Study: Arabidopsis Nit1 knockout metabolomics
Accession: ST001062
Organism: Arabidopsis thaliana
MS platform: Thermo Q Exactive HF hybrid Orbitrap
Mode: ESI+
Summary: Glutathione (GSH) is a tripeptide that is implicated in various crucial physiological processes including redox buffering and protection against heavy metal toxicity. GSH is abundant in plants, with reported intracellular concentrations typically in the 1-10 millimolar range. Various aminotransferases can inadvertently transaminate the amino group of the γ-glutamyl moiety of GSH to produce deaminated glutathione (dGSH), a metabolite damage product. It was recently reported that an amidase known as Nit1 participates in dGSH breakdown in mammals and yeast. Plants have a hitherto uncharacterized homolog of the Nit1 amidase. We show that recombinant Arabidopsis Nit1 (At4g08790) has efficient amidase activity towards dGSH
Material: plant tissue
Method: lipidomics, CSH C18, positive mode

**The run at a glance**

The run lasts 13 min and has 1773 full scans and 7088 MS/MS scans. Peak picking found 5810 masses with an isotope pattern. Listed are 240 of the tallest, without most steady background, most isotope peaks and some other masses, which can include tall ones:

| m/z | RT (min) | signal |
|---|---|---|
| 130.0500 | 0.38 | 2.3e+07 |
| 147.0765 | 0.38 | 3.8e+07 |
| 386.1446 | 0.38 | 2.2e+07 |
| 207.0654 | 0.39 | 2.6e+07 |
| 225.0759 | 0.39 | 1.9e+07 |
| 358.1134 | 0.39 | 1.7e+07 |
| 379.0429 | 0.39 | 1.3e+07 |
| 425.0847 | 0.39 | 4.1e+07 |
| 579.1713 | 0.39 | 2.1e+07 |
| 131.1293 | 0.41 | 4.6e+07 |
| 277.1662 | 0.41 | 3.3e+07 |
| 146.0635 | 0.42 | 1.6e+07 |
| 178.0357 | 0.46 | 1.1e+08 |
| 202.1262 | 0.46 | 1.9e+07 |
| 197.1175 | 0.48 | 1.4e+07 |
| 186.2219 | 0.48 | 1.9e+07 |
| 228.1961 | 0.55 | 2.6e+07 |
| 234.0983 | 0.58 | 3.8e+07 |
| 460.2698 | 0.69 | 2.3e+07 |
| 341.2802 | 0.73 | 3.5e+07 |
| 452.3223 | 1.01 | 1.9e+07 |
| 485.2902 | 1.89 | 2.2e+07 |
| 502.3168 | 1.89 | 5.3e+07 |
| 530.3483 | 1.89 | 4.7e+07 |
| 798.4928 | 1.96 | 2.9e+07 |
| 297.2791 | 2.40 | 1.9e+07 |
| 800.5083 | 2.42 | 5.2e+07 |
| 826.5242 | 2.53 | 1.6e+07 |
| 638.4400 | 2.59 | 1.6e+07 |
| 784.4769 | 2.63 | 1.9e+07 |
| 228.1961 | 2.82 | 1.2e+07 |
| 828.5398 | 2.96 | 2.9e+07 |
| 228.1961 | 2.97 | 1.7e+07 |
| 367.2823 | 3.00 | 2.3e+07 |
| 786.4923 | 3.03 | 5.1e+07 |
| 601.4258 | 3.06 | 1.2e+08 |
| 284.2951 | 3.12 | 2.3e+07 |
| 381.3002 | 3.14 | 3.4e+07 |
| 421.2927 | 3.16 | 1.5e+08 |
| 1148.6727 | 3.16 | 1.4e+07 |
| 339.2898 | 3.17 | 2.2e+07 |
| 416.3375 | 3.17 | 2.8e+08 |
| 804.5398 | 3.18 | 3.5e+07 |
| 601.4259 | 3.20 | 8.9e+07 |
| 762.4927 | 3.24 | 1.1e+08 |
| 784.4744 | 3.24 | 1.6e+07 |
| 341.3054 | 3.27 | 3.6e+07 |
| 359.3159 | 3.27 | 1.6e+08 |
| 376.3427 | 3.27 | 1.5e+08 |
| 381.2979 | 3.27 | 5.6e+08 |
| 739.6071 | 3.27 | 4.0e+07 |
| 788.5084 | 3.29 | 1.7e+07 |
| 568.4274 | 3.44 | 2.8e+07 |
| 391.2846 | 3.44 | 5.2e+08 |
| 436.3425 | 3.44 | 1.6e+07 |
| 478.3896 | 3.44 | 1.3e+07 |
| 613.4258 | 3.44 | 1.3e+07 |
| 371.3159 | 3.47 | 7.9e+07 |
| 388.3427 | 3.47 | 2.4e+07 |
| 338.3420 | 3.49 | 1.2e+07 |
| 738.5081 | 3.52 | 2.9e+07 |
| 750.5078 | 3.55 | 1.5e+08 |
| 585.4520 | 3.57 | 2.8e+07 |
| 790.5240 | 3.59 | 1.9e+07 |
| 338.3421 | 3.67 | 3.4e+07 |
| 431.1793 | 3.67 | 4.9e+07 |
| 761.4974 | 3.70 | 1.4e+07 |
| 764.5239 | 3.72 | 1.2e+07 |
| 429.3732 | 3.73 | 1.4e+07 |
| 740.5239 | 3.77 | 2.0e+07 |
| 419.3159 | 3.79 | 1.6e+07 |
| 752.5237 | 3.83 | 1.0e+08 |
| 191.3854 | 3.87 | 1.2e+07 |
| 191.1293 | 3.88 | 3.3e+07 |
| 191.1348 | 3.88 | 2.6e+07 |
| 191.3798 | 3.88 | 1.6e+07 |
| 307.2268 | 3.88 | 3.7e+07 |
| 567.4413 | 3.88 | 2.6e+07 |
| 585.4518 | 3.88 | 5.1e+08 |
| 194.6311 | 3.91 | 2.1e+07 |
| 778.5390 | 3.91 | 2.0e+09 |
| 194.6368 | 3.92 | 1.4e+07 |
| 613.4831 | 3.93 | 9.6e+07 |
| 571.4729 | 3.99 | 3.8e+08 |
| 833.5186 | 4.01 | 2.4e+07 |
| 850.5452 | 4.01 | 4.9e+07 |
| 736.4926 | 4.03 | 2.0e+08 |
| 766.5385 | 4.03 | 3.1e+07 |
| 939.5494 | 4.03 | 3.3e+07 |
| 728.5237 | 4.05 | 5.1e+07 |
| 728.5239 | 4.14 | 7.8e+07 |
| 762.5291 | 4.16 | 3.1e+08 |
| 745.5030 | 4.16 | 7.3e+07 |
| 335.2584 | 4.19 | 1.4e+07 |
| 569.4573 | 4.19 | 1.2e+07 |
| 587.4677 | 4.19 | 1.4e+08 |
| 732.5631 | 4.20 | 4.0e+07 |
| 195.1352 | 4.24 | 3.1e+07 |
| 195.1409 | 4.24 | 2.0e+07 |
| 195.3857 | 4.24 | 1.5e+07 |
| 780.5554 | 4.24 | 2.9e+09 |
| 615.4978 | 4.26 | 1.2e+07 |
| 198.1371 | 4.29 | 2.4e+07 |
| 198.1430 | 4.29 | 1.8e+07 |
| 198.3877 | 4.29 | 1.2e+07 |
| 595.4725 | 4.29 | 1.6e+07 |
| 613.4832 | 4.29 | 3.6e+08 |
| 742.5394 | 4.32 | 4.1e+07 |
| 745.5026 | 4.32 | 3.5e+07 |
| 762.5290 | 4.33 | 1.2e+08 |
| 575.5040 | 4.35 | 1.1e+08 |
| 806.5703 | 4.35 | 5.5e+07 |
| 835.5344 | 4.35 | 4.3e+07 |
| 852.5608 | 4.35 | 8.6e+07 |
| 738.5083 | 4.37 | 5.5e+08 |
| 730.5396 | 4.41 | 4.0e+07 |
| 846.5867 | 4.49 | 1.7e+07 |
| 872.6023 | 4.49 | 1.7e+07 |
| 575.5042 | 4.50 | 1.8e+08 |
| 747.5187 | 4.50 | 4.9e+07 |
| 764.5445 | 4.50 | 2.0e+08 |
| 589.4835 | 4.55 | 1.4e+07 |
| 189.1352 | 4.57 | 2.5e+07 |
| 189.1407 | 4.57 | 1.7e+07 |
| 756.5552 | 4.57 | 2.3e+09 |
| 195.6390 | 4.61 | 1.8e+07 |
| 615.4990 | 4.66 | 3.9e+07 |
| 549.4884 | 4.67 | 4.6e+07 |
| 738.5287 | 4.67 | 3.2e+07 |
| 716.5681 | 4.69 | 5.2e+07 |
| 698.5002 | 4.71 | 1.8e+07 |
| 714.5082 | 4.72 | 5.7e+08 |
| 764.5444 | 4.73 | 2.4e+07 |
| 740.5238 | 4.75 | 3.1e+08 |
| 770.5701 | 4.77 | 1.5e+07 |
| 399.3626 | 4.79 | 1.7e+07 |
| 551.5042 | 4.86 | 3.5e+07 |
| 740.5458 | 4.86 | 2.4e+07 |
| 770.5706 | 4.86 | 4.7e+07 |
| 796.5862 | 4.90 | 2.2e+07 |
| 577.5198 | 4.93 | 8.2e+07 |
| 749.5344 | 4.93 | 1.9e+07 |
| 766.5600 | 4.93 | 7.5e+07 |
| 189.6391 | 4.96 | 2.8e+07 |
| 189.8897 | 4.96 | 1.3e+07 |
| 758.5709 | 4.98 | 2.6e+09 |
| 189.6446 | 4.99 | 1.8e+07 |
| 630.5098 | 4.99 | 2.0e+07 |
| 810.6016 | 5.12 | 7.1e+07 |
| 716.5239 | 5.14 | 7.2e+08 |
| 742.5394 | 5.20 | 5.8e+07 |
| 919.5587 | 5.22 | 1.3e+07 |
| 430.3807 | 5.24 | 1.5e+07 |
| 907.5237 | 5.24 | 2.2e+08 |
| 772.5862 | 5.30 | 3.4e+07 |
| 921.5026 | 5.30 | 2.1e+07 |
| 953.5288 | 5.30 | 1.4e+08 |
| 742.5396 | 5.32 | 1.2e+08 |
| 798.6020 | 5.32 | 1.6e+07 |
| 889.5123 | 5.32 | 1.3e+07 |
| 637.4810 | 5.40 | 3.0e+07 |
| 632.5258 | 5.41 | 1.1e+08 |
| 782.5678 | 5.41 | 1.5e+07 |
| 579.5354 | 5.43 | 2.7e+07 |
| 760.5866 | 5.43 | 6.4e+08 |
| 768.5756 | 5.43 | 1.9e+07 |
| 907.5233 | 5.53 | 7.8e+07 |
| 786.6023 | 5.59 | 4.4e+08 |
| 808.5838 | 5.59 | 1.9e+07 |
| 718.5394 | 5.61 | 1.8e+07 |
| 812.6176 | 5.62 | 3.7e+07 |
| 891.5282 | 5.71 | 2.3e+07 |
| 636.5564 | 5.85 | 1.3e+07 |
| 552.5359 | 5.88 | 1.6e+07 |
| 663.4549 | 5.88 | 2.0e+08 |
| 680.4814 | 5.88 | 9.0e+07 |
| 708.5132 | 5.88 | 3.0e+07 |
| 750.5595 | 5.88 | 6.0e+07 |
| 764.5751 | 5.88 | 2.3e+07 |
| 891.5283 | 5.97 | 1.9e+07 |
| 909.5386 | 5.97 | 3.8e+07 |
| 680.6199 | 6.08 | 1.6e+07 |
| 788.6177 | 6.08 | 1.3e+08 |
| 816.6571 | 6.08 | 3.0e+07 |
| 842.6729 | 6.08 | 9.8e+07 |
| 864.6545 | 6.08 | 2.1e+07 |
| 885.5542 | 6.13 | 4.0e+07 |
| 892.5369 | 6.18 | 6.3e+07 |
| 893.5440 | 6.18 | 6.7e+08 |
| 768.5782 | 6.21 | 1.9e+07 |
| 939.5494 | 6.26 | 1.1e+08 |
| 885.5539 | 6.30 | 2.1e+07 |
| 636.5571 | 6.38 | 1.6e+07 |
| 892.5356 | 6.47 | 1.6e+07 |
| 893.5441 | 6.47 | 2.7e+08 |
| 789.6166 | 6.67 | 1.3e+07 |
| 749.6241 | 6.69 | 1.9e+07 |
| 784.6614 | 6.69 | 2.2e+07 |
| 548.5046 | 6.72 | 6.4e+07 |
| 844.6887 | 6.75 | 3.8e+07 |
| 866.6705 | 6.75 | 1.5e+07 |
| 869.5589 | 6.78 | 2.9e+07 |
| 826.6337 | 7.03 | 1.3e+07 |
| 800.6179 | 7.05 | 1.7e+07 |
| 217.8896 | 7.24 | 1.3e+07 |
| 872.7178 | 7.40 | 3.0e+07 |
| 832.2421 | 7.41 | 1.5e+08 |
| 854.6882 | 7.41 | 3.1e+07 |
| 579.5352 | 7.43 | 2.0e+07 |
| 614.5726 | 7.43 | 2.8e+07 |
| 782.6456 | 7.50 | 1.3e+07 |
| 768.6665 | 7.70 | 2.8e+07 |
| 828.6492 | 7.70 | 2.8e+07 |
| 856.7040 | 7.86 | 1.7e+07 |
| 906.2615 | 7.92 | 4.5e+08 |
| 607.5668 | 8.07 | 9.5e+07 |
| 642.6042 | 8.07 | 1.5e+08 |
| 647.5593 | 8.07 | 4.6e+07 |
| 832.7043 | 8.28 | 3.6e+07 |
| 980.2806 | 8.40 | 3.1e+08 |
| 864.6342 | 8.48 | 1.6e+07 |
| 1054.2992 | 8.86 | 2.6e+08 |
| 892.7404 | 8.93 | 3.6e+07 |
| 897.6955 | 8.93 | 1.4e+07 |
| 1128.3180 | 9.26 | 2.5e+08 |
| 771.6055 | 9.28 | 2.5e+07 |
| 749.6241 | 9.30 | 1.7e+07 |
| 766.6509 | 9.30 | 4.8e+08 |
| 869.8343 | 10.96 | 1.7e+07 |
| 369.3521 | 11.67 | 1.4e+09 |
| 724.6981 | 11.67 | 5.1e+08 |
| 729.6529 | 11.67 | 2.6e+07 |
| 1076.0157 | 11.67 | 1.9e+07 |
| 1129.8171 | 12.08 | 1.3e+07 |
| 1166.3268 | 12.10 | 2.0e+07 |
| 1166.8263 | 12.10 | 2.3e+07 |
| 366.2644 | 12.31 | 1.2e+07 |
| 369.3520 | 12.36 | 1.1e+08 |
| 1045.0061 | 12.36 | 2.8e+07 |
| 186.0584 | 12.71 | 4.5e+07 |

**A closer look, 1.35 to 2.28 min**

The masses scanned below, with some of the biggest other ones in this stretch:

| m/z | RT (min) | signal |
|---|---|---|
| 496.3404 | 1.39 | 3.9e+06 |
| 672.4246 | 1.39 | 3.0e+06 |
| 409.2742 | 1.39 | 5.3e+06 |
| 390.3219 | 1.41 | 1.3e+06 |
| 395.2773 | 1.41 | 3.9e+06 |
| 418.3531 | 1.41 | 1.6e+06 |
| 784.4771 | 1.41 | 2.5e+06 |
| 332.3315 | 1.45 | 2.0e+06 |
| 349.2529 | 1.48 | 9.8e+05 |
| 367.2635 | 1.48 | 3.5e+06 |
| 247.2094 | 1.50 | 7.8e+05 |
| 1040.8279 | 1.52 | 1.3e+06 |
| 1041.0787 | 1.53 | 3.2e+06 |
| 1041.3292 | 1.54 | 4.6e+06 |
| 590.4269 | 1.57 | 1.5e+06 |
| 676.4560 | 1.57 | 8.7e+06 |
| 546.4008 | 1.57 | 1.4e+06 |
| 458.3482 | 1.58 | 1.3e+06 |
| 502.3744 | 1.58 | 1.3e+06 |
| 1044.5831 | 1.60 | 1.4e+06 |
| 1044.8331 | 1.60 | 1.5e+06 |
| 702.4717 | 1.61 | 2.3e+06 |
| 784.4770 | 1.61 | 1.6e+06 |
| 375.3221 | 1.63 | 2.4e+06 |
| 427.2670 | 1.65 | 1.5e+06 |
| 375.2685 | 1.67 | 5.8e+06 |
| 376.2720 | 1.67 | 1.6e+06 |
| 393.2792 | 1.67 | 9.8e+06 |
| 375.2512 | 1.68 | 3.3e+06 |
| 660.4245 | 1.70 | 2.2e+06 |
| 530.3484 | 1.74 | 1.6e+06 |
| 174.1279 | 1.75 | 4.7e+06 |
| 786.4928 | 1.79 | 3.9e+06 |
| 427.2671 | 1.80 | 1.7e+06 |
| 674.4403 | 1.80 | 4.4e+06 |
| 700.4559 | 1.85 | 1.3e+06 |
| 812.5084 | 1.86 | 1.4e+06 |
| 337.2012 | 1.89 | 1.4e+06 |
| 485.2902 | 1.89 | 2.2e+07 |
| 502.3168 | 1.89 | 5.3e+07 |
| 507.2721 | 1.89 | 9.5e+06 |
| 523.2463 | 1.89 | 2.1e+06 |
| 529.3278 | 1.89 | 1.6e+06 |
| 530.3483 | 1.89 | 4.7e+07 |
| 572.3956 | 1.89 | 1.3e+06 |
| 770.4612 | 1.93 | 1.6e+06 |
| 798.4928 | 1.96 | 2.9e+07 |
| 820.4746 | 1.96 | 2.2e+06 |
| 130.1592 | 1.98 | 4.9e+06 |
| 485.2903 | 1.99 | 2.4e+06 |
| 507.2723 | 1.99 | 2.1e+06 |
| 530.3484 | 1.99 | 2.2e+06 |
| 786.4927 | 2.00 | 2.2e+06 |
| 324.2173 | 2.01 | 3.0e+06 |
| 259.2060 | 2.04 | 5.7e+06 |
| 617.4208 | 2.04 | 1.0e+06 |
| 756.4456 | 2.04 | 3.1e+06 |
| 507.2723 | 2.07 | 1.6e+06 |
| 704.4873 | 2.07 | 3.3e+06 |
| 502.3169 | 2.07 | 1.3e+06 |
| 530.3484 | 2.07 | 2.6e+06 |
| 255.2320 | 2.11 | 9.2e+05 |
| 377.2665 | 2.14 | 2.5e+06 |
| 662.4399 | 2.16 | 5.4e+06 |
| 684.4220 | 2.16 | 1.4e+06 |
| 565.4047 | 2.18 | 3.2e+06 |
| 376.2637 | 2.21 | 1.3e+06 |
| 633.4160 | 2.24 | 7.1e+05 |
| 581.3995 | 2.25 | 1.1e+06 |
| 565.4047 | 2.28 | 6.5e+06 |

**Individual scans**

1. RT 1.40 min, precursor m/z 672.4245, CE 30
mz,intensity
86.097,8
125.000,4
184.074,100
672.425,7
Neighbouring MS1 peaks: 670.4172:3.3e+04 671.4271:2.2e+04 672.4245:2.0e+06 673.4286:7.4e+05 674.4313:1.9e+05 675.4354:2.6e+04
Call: The ion is C35H63NO9P+. Likely class: Glycerophospholipids.
Peak formulas, by exact mass: 672.425 C35H63NO9P+ precursor; 184.074 C5H15NO4P+; 125.000 C2H6O4P+; 86.097 C5H12N+

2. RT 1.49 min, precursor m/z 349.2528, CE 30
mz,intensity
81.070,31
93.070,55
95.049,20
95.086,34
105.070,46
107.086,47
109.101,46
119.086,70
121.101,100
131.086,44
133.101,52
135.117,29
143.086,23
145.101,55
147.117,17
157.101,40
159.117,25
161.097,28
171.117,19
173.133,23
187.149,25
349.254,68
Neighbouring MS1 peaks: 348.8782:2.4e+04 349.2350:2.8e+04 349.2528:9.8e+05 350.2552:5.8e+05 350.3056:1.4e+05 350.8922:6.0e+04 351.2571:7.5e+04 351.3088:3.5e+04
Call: The ion is C25H33O+.
Peak formulas, by exact mass: 349.254 C25H33O+ precursor; 187.149 C14H19+ (loss of C11H14O); 173.133 C13H17+ (loss of C12H16O); 171.117 C13H15+ (loss of C12H18O); 161.097 C11H13O+ (loss of C14H20); 159.117 C12H15+ (loss of C13H18O); 157.101 C12H13+ (loss of C13H20O); 147.117 C11H15+; 145.101 C11H13+; 143.086 C11H11+; 135.117 C10H15+; 133.101 C10H13+; 131.086 C10H11+; 121.101 C9H13+; 119.086 C9H11+; 109.101 C8H13+; 107.086 C8H11+; 105.070 C8H9+; 95.086 C7H11+; 95.049 C6H7O+; 93.070 C7H9+; 81.070 C6H9+
Chance of each structure: CC(C=O)=CC=CC=C(C)C=CC=C(C)C=CC1C(C)=CC(O)CC1(C)C as [M+H-H2O]+ (0.09); CC(C=O)=CC=CC=C(C)C=CC=C(C)C=CC1C(C)=CC=CC1(C)C as [M+H]+ (in silico) (0.04); CC(C)=CC=CC(C)=CC=CC(C)=CC=CC=C(C)C=CC=C(C)C=O as [M+H]+ (in silico) (0.03); something else (0.84)

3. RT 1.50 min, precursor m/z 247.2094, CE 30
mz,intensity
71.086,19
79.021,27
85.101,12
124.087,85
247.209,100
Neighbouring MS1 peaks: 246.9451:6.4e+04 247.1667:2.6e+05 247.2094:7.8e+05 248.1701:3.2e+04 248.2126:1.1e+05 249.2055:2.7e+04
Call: By mass alone: 85.101 C6H13+, 71.086 C5H11+.

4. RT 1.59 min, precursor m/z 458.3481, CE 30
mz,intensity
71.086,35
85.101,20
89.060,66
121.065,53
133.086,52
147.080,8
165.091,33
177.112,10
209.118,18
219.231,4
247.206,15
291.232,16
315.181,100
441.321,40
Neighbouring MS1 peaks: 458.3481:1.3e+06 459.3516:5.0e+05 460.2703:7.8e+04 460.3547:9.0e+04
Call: C25H48NO6+; most likely C25H44O6 as [M+NH4]+. No structure assigned. Likely class: Benzene and substituted derivatives.
Peak formulas, by exact mass: 441.321 C25H45O6+ (loss of NH3); 315.181 C16H27O6+ (loss of C9H21N); 247.206 C17H27O+; 209.118 C12H17O3+; 165.091 C10H13O2+; 147.080 C10H11O+; 121.065 C8H9O+; 85.101 C6H13+; 71.086 C5H11+
Chance of each structure for C25H44O6 [M+NH4]+: CCCCCCC(C)(C)c1ccc(OCCOCCOCCOCCOCCO)cc1 (0.28); CCCCCCCCCc1ccc(OCCOCCOCCOCCOCCO)cc1 (0.14); something else (0.58)

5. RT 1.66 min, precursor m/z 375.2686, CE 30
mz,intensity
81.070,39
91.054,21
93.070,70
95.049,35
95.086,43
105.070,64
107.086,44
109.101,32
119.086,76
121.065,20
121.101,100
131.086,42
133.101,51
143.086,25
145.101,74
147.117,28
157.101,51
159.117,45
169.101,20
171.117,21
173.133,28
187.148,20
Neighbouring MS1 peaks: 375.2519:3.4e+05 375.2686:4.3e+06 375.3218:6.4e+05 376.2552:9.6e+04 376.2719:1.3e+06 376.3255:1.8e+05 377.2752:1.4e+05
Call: Best ion formula, uncertain: C27H35O+.
Peak formulas, by exact mass: 187.148 C14H19+ (loss of C13H16O); 173.133 C13H17+; 171.117 C13H15+; 169.101 C13H13+; 159.117 C12H15+; 157.101 C12H13+; 147.117 C11H15+; 145.101 C11H13+; 143.086 C11H11+; 133.101 C10H13+; 131.086 C10H11+; 121.101 C9H13+; 121.065 C8H9O+; 119.086 C9H11+; 109.101 C8H13+; 107.086 C8H11+; 105.070 C8H9+; 95.086 C7H11+; 95.049 C6H7O+; 93.070 C7H9+; 91.054 C7H7+; 81.070 C6H9+

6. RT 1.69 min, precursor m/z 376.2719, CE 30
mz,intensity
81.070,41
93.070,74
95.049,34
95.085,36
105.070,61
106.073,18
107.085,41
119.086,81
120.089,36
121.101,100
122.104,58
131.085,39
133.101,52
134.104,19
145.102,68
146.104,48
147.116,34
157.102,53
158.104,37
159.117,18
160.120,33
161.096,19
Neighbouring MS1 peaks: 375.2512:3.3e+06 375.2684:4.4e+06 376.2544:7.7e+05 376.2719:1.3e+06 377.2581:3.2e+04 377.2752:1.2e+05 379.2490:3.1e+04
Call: Best ion formula, uncertain: C27H35O+. What was isolated is the M+1 isotope of that ion.

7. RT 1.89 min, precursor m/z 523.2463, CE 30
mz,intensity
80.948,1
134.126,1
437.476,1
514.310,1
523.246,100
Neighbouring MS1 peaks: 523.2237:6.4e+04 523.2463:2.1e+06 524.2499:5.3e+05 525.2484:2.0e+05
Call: The ion is C29H40KO6+. This ion alone may not settle the call.

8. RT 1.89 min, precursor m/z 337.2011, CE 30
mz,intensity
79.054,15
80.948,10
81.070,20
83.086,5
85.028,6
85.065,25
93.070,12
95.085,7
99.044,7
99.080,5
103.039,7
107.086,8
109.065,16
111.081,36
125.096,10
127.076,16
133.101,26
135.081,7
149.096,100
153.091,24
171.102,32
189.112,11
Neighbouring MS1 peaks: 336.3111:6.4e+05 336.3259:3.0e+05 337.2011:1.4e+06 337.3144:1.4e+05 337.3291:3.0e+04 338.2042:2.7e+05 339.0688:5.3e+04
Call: C19H29O5+; most likely C19H28O5 as [M+H]+. No structure assigned.
Peak formulas, by exact mass: 189.112 C9H17O4+ (loss of C10H12O); 171.102 C9H15O3+ (loss of C10H14O2); 153.091 C9H13O2+ (loss of C10H16O3); 149.096 C10H13O+ (loss of C9H16O4); 135.081 C9H11O+; 133.101 C10H13+; 127.076 C7H11O2+; 125.096 C8H13O+; 111.081 C7H11O+; 109.065 C7H9O+; 107.086 C8H11+; 103.039 C4H7O3+; 99.080 C6H11O+; 99.044 C5H7O2+; 95.085 C7H11+; 93.070 C7H9+; 85.065 C5H9O+; 85.028 C4H5O2+; 83.086 C6H11+; 81.070 C6H9+; 79.054 C6H7+

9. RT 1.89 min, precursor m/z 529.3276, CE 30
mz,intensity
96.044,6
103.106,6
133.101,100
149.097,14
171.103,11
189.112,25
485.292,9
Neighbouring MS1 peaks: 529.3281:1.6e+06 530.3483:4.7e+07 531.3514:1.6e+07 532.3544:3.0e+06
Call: By mass alone: 149.097 C10H13O+, 133.101 C10H13+.

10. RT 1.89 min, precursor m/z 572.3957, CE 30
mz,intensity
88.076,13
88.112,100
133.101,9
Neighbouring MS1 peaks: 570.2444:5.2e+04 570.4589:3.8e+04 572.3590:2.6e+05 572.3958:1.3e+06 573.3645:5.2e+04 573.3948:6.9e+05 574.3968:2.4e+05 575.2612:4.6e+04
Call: Level 4: C34H54NO6+.
Peak formulas, by exact mass: 133.101 C10H13+

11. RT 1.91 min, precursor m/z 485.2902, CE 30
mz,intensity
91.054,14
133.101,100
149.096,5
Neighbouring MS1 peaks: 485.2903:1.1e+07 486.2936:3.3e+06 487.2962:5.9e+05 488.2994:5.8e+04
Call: Comes out with scan 7, and together they fit one molecule, C29H40O6, as [M+K]+ there and [M+H]+ here. C29H40O6, [M+H]+: CCCc1ccc(C2OC(C(O)CO)C3OC(c4ccc(CCC)cc4)OC(CCC)C3O2)cc1 or an isomer (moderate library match). (Benzenoids / Benzene and substituted derivatives).
Peak formulas, by exact mass: 149.096 C10H13O+; 133.101 C10H13+; 91.054 C7H7+

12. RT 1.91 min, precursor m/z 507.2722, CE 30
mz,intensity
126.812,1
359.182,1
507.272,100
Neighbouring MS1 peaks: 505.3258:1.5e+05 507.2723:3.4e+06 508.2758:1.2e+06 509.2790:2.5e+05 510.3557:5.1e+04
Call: Comes out with scan 11, and the two masses fit one molecule, C29H40O6, as [M+H]+ there and [M+Na]+ here. That would make the ion C29H40NaO6+.

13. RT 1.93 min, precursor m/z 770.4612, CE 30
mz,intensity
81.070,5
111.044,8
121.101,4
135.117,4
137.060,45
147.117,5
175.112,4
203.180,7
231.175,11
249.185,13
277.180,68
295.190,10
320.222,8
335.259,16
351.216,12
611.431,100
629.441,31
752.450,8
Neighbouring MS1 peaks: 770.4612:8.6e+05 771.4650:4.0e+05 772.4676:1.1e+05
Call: Losses from the precursor: C2H8NO4P to 629.441. By mass alone: 137.060 C8H9O2+, 111.044 C6H7O2+, 81.070 C6H9+.

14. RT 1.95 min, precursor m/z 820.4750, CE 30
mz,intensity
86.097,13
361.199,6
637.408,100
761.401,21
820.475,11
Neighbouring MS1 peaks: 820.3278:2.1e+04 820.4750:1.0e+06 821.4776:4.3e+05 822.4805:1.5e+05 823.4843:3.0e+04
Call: Best ion formula, uncertain: C42H72NNaO11P+.
Peak formulas, by exact mass: 820.475 C42H72NNaO11P+ precursor; 761.401 C39H63NaO11P+ (loss of C3H9N); 86.097 C5H12N+

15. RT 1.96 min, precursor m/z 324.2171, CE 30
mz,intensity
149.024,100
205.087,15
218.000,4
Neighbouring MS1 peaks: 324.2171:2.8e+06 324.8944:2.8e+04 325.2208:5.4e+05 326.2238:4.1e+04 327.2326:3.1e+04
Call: Best ion formula, uncertain: C18H30NO4+. Likely class: Benzene and substituted derivatives.
Peak formulas, by exact mass: 149.024 C8H5O3+

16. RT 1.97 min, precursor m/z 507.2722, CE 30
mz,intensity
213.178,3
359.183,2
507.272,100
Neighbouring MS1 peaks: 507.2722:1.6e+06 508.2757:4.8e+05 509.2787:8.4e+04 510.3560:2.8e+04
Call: The ion is C29H40NaO6+. A better scan would help confirm this.

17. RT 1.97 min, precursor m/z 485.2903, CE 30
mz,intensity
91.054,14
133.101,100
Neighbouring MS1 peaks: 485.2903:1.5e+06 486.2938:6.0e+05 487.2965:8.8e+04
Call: Level 3: C29H40O6 | [M+H]+ | CCCc1ccc(C2OC(C(O)CO)C3OC(c4ccc(CCC)cc4)OC(CCC)C3O2)cc1 or isomer. (Benzenoids / Benzene and substituted derivatives).
Peak formulas, by exact mass: 133.101 C10H13+; 91.054 C7H7+

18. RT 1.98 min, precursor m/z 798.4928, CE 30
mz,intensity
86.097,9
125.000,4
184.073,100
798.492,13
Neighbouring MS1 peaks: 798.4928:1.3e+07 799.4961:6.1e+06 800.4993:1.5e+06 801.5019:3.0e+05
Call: Best ion formula, uncertain: C42H73NO11P+. Likely class: Glycerophospholipids.
Peak formulas, by exact mass: 798.492 C42H73NO11P+ precursor; 184.073 C5H15NO4P+; 125.000 C2H6O4P+; 86.097 C5H12N+

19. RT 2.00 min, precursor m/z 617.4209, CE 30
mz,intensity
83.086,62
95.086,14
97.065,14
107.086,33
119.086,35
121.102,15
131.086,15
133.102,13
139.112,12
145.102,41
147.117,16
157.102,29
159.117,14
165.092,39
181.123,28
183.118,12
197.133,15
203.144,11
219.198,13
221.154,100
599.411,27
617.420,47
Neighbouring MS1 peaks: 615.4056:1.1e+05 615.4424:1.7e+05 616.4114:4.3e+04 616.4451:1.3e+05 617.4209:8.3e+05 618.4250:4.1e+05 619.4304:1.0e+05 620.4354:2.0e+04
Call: C40H57O5+; most likely C40H56O5 as [M+H]+. No structure assigned.
Peak formulas, by exact mass: 617.420 C40H57O5+ precursor; 599.411 C40H55O4+ (loss of H2O); 221.154 C14H21O2+; 203.144 C14H19O+; 197.133 C15H17+; 181.123 C11H17O2+; 165.092 C10H13O2+; 159.117 C12H15+; 157.102 C12H13+; 147.117 C11H15+; 145.102 C11H13+; 139.112 C9H15O+; 133.102 C10H13+; 131.086 C10H11+; 121.102 C9H13+; 119.086 C9H11+; 107.086 C8H11+; 97.065 C6H9O+; 95.086 C7H11+; 83.086 C6H11+

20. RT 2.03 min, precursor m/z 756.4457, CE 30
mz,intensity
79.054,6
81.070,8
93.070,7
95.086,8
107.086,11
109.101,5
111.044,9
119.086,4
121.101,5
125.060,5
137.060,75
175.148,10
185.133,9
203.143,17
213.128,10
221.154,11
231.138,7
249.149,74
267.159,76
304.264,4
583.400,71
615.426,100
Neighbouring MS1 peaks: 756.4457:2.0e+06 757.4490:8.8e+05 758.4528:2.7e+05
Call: Formula candidates: C39H67NO11P+, score 0.78. Top candidate: [M+H]+ of C39H66NO11P. Under C39H67NO11P+: assigned ions: 615.426 C37H59O7+, 583.400 C36H55O6+, 304.264 C20H34NO+, 267.159 C15H23O4+, 249.149 C15H21O3+, 231.138 C15H19O2+, 221.154 C14H21O2+, 213.128 C15H17O+, 203.143 C14H19O+, 185.133 C14H17+, 175.148 C13H19+, 137.060 C8H9O2+, 125.060 C7H9O2+, 121.101 C9H13+, 119.086 C9H11+, 111.044 C6H7O2+, 109.101 C8H13+, 107.086 C8H11+, 95.086 C7H11+, 93.070 C7H9+, 81.070 C6H9+, 79.054 C6H7+. Losses from the precursor: C2H8NO4P to 615.426.

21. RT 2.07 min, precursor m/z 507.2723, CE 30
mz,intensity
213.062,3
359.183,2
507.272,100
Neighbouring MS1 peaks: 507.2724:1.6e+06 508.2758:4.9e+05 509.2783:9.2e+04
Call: Best ion formula, uncertain: C29H40NaO6+.

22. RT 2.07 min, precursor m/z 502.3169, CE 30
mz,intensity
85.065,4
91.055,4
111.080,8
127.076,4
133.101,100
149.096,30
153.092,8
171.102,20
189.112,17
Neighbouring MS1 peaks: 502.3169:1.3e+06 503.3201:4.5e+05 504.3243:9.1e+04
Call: [M+NH4]+ of C29H40O6; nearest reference CCCc1ccc(C2OC(C(O)CO)C3OC(c4ccc(CCC)cc4)OC(CCC)C3O2)cc1, or a close isomer. Belongs to Benzene and substituted derivatives.
Peak formulas, by exact mass: 189.112 C9H17O4+; 171.102 C9H15O3+; 153.092 C9H13O2+; 149.096 C10H13O+; 133.101 C10H13+; 91.055 C7H7+; 85.065 C5H9O+

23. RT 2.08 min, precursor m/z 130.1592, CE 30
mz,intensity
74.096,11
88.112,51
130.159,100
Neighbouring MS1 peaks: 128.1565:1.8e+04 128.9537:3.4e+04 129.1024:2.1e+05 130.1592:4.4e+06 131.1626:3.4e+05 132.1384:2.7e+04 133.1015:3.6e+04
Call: The ion is C8H20N+. Likely class: Organonitrogen compounds.
Peak formulas, by exact mass: 130.159 C8H20N+ precursor; 88.112 C5H14N+ (loss of C3H6); 74.096 C4H12N+ (loss of C4H8)

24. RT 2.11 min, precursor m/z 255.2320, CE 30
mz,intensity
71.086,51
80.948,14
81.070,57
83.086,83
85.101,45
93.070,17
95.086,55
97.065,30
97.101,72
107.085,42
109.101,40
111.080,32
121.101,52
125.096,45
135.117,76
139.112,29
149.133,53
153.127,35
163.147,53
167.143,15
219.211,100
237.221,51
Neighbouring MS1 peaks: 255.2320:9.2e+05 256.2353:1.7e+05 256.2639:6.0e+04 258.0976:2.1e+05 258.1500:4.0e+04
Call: The ion is C16H31O2+. Likely class: Fatty Acyls.
Peak formulas, by exact mass: 237.221 C16H29O+ (loss of H2O); 219.211 C16H27+ (loss of 2 H2O); 167.143 C11H19O+ (loss of C5H12O); 153.127 C10H17O+ (loss of C6H14O); 139.112 C9H15O+ (loss of C7H16O); 135.117 C10H15+; 125.096 C8H13O+ (loss of C8H18O); 121.101 C9H13+; 111.080 C7H11O+ (loss of C9H20O); 109.101 C8H13+ (loss of C8H18O2); 107.085 C8H11+; 97.101 C7H13+ (loss of C9H18O2); 97.065 C6H9O+ (loss of C10H22O); 95.086 C7H11+ (loss of C9H20O2); 93.070 C7H9+; 85.101 C6H13+ (loss of C10H18O2); 83.086 C6H11+ (loss of C10H20O2); 81.070 C6H9+ (loss of C10H22O2); 71.086 C5H11+ (loss of C11H20O2)

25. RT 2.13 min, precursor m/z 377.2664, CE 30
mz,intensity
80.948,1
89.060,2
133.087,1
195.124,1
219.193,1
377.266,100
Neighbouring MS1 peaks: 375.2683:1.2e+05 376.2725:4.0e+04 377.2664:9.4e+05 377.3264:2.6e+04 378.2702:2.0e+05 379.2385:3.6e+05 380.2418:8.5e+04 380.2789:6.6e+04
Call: Lipid MG 18:2 (C21H38O4, [M+Na]+); chains and positions are not fixed. This ion alone may not settle the call.

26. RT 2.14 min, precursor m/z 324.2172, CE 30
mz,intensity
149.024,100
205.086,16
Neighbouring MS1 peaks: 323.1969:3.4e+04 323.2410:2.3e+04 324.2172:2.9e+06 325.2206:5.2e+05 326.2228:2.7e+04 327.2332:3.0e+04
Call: C18H30NO4+; most likely C18H26O4 as [M+NH4]+. No structure assigned. Likely class: Benzene and substituted derivatives.
Peak formulas, by exact mass: 149.024 C8H5O3+
Chance of each structure for C18H26O4 [M+NH4]+: 1-O-butyl 2-O-hexyl benzene-1,2-dicarboxylate, CCCCCCOC(=O)c1ccccc1C(=O)OCCCC (0.13); something else (0.87)

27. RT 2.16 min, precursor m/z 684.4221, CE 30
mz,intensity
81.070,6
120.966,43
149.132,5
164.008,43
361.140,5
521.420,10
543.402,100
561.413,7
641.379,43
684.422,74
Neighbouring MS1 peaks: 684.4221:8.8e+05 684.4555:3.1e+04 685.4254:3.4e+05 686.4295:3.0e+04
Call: Best ion formula, uncertain: C34H64NNaO9P+.
Peak formulas, by exact mass: 684.422 C34H64NNaO9P+ precursor; 641.379 C32H59NaO9P+ (loss of C2H5N); 561.413 C32H58NaO6+ (loss of C2H6NO3P); 543.402 C32H56NaO5+ (loss of C2H8NO4P); 521.420 C32H57O5+ (loss of C2H7NNaO4P); 361.140 C14H27NaO7P+; 164.008 C2H8NNaO4P+; 149.132 C11H17+; 81.070 C6H9+

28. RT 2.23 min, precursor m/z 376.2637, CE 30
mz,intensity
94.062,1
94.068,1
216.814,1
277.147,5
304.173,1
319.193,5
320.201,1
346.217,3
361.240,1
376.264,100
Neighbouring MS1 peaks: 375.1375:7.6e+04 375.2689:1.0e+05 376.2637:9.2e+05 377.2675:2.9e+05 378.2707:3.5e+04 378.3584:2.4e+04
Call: The ion is C26H34NO+.
Peak formulas, by exact mass: 376.264 C26H34NO+ precursor; 361.240 C25H31NO+•; 346.217 C24H28NO+ (loss of C2H6); 320.201 C22H26NO+ (loss of C4H8); 319.193 C22H25NO+•; 277.147 C19H19NO+•

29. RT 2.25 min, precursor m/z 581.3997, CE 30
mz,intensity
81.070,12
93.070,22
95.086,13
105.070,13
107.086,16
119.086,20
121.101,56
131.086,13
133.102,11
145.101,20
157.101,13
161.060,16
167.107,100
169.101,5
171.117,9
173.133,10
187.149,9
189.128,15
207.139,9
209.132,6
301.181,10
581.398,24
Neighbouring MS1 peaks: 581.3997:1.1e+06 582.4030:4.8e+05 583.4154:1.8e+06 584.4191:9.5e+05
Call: C40H53O3+; most likely C40H52O3 as [M+H]+. No structure assigned.
Peak formulas, by exact mass: 581.398 C40H53O3+ precursor; 301.181 C19H25O3+; 209.132 C16H17+; 207.139 C13H19O2+; 189.128 C13H17O+; 187.149 C14H19+; 173.133 C13H17+; 171.117 C13H15+; 169.101 C13H13+; 167.107 C10H15O2+; 161.060 C10H9O2+; 157.101 C12H13+; 145.101 C11H13+; 133.102 C10H13+; 131.086 C10H11+; 121.101 C9H13+; 119.086 C9H11+; 107.086 C8H11+; 105.070 C8H9+; 95.086 C7H11+; 93.070 C7H9+; 81.070 C6H9+

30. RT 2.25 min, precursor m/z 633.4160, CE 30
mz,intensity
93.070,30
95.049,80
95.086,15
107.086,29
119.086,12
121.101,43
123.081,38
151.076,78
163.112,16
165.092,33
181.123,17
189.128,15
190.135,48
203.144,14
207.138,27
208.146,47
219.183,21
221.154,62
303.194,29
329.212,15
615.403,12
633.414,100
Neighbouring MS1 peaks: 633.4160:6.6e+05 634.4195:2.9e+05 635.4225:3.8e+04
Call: By mass alone: 163.112 C11H15O+, 151.076 C9H11O2+, 123.081 C8H11O+, 121.101 C9H13+, 119.086 C9H11+, 107.086 C8H11+, 95.086 C7H11+, 95.049 C6H7O+, 93.070 C7H9+.

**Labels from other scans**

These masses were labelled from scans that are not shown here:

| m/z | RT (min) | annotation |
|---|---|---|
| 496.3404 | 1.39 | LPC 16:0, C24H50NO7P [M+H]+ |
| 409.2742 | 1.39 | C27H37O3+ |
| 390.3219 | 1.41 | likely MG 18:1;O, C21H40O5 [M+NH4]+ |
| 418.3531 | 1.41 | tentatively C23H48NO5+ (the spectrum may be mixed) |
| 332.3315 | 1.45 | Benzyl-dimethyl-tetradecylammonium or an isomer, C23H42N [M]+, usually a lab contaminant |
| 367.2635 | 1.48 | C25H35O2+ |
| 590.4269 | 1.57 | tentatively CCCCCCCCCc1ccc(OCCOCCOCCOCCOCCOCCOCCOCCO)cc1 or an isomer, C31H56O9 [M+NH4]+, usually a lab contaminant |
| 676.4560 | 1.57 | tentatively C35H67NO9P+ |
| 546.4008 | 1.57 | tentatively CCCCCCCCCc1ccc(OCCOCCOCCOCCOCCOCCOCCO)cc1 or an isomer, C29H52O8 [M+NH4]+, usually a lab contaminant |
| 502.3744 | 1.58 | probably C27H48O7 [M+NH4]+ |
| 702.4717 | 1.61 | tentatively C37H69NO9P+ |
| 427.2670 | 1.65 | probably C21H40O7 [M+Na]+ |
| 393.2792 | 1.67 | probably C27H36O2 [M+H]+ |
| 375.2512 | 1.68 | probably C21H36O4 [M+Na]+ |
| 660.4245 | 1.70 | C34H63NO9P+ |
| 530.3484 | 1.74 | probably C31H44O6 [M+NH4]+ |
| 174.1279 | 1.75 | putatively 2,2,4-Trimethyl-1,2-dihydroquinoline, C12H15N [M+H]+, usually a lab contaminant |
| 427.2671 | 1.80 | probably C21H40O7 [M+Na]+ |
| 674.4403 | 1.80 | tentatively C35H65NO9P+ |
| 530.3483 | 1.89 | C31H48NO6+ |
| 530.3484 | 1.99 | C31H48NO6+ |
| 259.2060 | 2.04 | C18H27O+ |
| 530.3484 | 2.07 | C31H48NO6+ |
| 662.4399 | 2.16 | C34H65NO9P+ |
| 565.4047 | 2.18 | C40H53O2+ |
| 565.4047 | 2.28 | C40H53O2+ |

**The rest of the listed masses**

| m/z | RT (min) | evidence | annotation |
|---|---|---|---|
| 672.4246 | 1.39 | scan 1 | C35H63NO9P+ |
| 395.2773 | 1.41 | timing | probably [M+Na]+ of the molecule that gives 390.3219 (likely MG 18:1;O) |
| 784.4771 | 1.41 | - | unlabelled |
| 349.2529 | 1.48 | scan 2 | C25H33O+ |
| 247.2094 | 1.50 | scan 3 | unlabelled |
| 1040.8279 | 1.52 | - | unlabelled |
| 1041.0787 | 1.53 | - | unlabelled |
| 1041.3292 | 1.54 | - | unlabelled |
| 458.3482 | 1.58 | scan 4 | probably C25H44O6 [M+NH4]+ |
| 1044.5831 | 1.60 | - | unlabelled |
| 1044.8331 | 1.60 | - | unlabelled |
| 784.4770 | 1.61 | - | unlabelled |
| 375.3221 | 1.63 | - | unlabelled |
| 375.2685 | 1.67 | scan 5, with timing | probably [M+H-H2O]+ of the molecule that gives 393.2792 (C27H36O2) |
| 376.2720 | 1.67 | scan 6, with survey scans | probably an isotope peak of 375.2685 |
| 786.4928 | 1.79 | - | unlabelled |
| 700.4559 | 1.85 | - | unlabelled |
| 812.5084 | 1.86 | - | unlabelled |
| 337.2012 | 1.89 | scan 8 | probably C19H28O5 [M+H]+ |
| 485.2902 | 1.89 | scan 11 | tentatively CCCc1ccc(C2OC(C(O)CO)C3OC(c4ccc(CCC)cc4)OC(CCC)C3O2)cc1 or an isomer, C29H40O6 [M+H]+ |
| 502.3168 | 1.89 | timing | probably [M+NH4]+ of the molecule that gives 485.2902 (C29H40O6) |
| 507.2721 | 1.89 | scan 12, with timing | probably [M+Na]+ of the molecule that gives 485.2902 (C29H40O6) |
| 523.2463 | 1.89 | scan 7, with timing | probably [M+K]+ of the molecule that gives 485.2902 (C29H40O6) |
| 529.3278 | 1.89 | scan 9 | unlabelled |
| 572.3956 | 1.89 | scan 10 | C34H54NO6+ |
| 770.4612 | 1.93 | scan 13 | unlabelled |
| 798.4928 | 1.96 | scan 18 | tentatively C42H73NO11P+ |
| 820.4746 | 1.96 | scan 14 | tentatively C42H72NNaO11P+ |
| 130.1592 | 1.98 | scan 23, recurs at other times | C8H20N+ (perhaps background, or a peak's tail) |
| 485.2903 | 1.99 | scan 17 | tentatively CCCc1ccc(C2OC(C(O)CO)C3OC(c4ccc(CCC)cc4)OC(CCC)C3O2)cc1 or an isomer, C29H40O6 [M+H]+ |
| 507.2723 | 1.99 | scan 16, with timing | probably [M+Na]+ of the molecule that gives 485.2903 (C29H40O6) |
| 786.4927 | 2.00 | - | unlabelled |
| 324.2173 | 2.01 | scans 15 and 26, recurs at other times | probably C18H26O4 [M+NH4]+ (perhaps background, or a peak's tail) |
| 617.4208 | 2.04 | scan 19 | probably C40H56O5 [M+H]+ |
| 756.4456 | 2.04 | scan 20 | unlabelled |
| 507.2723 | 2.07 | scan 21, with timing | probably [M+Na]+ of the molecule that gives 502.3169 (C29H40O6) |
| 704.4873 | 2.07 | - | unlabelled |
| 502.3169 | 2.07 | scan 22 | tentatively CCCc1ccc(C2OC(C(O)CO)C3OC(c4ccc(CCC)cc4)OC(CCC)C3O2)cc1 or an isomer, C29H40O6 [M+NH4]+ |
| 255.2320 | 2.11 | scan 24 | C16H31O2+ |
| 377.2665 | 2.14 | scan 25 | likely MG 18:2, C21H38O4 [M+Na]+ |
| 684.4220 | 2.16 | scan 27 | tentatively C34H64NNaO9P+ |
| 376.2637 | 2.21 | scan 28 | C26H34NO+ |
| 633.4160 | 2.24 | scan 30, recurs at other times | unlabelled (perhaps background, or a peak's tail) |
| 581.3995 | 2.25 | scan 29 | probably C40H52O3 [M+H]+ |

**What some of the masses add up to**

- At 1.41 min, 2 masses probably come from one molecule, likely MG 18:1;O (C21H40O5): 390.3219 [M+NH4]+ and 395.2773 [M+Na]+.
- At 1.67 min, 2 masses probably come from one molecule, C27H36O2: 393.2792 [M+H]+ and 375.2685 [M+H-H2O]+.
- At 1.89 min, 4 masses probably come from one molecule, tentatively CCCc1ccc(C2OC(C(O)CO)C3OC(c4ccc(CCC)cc4)OC(CCC)C3O2)cc1 or an isomer (C29H40O6): 485.2902 [M+H]+, 507.2721 [M+Na]+, 502.3168 [M+NH4]+ and 523.2463 [M+K]+.
- At 1.99 min, 2 masses probably come from one molecule, tentatively CCCc1ccc(C2OC(C(O)CO)C3OC(c4ccc(CCC)cc4)OC(CCC)C3O2)cc1 or an isomer (C29H40O6): 485.2903 [M+H]+ and 507.2723 [M+Na]+.
- At 2.07 min, 2 masses probably come from one molecule, tentatively CCCc1ccc(C2OC(C(O)CO)C3OC(c4ccc(CCC)cc4)OC(CCC)C3O2)cc1 or an isomer (C29H40O6): 502.3169 [M+NH4]+ and 507.2723 [M+Na]+.